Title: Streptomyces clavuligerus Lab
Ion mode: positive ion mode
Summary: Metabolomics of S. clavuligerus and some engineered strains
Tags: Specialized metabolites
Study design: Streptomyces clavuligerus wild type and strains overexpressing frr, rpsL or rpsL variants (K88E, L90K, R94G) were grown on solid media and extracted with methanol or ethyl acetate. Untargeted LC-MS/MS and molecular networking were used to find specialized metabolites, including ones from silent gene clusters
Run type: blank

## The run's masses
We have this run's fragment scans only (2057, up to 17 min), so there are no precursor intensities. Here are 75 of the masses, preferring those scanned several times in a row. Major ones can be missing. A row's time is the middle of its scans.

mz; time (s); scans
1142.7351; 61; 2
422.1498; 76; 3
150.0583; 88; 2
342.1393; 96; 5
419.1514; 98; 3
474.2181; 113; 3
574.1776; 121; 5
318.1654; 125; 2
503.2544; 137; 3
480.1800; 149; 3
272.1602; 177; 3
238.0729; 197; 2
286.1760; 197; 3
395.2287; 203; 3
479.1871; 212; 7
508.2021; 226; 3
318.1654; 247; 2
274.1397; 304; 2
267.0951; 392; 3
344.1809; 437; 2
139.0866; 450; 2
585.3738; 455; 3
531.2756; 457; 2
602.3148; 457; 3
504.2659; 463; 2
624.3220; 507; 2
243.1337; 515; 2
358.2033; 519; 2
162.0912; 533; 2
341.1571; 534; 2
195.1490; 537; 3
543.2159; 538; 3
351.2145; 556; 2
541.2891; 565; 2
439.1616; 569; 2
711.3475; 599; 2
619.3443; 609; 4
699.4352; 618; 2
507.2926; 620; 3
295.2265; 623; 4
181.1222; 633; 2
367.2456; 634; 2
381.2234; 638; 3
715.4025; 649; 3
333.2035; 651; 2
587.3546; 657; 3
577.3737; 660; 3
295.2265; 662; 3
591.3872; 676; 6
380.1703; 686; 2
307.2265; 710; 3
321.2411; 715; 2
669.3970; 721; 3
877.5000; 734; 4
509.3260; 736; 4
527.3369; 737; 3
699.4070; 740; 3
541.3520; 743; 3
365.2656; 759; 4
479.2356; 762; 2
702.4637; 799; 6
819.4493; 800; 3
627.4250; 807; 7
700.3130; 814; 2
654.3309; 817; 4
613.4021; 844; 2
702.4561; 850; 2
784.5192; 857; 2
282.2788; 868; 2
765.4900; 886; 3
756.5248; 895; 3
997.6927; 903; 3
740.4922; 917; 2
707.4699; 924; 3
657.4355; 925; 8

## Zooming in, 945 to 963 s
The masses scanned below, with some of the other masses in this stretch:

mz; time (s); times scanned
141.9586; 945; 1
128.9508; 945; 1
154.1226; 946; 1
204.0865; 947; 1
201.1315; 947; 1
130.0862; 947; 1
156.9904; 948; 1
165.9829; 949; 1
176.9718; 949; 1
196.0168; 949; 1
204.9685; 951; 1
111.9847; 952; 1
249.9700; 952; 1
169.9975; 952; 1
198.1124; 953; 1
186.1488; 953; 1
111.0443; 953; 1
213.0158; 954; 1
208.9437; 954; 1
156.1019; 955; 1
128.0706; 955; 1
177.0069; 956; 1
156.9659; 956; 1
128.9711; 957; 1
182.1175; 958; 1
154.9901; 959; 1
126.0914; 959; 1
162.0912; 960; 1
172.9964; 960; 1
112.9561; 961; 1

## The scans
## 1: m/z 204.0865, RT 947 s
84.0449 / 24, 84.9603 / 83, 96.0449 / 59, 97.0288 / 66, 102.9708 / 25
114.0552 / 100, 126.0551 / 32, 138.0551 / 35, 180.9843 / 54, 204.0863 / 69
The ion is C8H14NO5+. Confidence 1.00.
Peak formulas, by exact mass: 204.0863: C8H14NO5+ (precursor) | 138.0551: C7H8NO2+ | 126.0551: C6H8NO2+ | 114.0552: C5H8NO2+ | 97.0288: C5H5O2+ | 96.0449: C5H6NO+ | 84.0449: C4H6NO+
Possible structures (probability): CC1=NC2C(O1)OC(CO)C(O)C2O as [M+H]+ (0.20) | N-acetylglucosamine, CC(=O)NC1C(O)OC(CO)C(O)C1O as [M+H-H2O]+ (0.05) | not listed (0.75)

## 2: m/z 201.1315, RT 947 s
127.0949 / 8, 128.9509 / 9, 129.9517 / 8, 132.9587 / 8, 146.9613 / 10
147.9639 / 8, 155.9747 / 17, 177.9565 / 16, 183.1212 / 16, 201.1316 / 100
Mass differences fit H2O to 183.1212. No formula scored well. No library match.

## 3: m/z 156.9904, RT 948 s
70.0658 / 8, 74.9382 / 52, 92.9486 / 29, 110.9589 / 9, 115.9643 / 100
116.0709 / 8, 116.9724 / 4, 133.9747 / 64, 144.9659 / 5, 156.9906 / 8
Reads as inorganic or metal-containing ion. Confidence 0.80.

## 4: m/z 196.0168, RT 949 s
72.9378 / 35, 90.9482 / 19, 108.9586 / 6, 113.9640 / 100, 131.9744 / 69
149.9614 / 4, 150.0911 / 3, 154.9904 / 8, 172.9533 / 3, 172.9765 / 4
Reads as inorganic or metal-containing ion. Confidence 0.80.

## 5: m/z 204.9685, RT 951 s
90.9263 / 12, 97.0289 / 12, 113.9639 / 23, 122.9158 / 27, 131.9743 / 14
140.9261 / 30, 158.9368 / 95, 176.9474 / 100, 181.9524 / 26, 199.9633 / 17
Reads as inorganic or metal-containing ion. Confidence 0.80.

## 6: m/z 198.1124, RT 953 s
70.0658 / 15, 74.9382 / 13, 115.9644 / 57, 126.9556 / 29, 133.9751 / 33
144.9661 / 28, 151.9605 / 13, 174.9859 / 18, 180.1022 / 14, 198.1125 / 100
Tentative composition C10H16NO3+. Some main peaks are unassigned, so the spectrum may be mixed.

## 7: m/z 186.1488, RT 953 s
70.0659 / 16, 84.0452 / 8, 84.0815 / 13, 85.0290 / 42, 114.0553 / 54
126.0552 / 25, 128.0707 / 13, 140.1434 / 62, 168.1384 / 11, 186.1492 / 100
Likely formula C10H19NO2 ([M+H]+, ion C10H20NO2+). Confidence 0.91.
Peak formulas, by exact mass: 186.1492: C10H20NO2+ (precursor) | 168.1384: C10H18NO+ | 140.1434: C9H18N+ | 128.0707: C6H10NO2+ | 114.0553: C5H8NO2+ | 85.0290: C4H5O2+ | 84.0815: C5H10N+ | 84.0452: C4H6NO+ | 70.0659: C4H8N+

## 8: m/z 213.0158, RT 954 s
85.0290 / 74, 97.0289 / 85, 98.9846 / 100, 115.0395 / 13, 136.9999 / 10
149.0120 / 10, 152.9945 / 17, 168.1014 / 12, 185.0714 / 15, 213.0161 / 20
The ion is C5H10O7P+. Confidence 1.00.
Peak formulas, by exact mass: 213.0161: C5H10O7P+ (precursor) | 152.9945: C3H6O5P+ | 136.9999: C3H6O4P+ | 115.0395: C5H7O3+ | 98.9846: H4O4P+ | 97.0289: C5H5O2+ | 85.0290: C4H5O2+

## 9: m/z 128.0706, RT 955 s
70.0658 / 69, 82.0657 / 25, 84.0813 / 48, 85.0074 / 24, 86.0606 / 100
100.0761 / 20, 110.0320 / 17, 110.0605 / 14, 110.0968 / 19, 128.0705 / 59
The ion is C6H10NO2+. Confidence 0.99.
Peak formulas, by exact mass: 128.0705: C6H10NO2+ (precursor) | 110.0605: C6H8NO+ | 100.0761: C5H10NO+ | 86.0606: C4H8NO+ | 84.0813: C5H10N+ | 82.0657: C5H8N+ | 70.0658: C4H8N+

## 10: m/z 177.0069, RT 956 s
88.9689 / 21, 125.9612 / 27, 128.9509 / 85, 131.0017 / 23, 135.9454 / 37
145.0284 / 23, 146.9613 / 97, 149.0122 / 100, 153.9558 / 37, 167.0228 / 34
Reads as inorganic or metal-containing ion. Confidence 0.80.

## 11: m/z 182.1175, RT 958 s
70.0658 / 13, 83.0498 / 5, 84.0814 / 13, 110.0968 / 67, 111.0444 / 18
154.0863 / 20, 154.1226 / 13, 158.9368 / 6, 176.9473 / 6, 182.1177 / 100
Likely formula C10H15NO2 ([M+H]+, ion C10H16NO2+). Confidence 0.72.
Peak formulas, by exact mass: 182.1177: C10H16NO2+ (precursor) | 154.1226: C9H16NO+ | 154.0863: C8H12NO2+ | 111.0444: C6H7O2+ | 110.0968: C7H12N+ | 84.0814: C5H10N+ | 83.0498: C5H7O+ | 70.0658: C4H8N+
Possible structures (probability): 2,5-dimethyl-4-(1-pyrrolidinyl)-3(2h)-furanone, CC1=C(N2CCCC2)C(=O)C(C)O1 as [M+H]+ (0.44) | O=C(O)C(=O)CCCCN1CCCC1 as [M+H-H2O]+ (in silico) (0.04) | not listed (0.52)

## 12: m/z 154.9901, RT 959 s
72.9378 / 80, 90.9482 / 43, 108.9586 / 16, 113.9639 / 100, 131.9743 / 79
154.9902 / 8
Reads as inorganic or metal-containing ion. Confidence 0.80.

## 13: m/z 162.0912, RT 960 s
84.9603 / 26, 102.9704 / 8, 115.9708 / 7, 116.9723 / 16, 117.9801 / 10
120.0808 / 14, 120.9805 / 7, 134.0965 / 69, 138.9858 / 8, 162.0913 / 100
The ion is C10H12NO+. Confidence 0.92.
Peak formulas, by exact mass: 162.0913: C10H12NO+ (precursor) | 134.0965: C9H12N+ | 120.0808: C8H10N+

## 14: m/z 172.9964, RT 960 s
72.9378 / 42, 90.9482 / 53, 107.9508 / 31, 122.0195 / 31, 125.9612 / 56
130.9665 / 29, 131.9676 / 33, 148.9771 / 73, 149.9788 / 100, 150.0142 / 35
Reads as inorganic or metal-containing ion. Confidence 0.80.

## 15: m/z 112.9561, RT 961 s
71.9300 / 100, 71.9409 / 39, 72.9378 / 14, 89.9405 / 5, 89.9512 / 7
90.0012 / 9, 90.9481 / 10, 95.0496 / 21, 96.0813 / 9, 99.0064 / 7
Reads as inorganic or metal-containing ion. Confidence 0.80.

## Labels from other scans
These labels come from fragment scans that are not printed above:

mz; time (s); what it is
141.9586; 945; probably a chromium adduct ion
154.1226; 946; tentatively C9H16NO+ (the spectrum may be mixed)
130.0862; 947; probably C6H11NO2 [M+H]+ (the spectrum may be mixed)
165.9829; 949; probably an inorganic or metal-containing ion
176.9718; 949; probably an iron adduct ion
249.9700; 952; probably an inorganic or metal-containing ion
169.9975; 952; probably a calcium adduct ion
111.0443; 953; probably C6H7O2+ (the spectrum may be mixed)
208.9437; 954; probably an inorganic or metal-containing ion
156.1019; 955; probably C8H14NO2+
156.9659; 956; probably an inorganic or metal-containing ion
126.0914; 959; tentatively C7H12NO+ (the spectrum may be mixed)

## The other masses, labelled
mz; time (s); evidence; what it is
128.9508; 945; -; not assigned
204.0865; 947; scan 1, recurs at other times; C8H14NO5+ (perhaps background, or a peak's tail)
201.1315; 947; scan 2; not assigned
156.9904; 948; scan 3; probably an inorganic or metal-containing ion
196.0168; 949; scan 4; probably an inorganic or metal-containing ion
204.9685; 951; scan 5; probably an inorganic or metal-containing ion
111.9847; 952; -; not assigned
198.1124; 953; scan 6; tentatively C10H16NO3+ (the spectrum may be mixed)
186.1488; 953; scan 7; probably C10H19NO2 [M+H]+
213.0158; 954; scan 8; C5H10O7P+
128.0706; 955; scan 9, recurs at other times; C6H10NO2+ (perhaps background, or a peak's tail)
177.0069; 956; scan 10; probably an inorganic or metal-containing ion
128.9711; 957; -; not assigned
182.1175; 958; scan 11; probably C10H15NO2 [M+H]+
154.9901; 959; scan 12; probably an inorganic or metal-containing ion
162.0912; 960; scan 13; C10H12NO+
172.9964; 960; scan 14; probably an inorganic or metal-containing ion
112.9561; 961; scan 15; probably an inorganic or metal-containing ion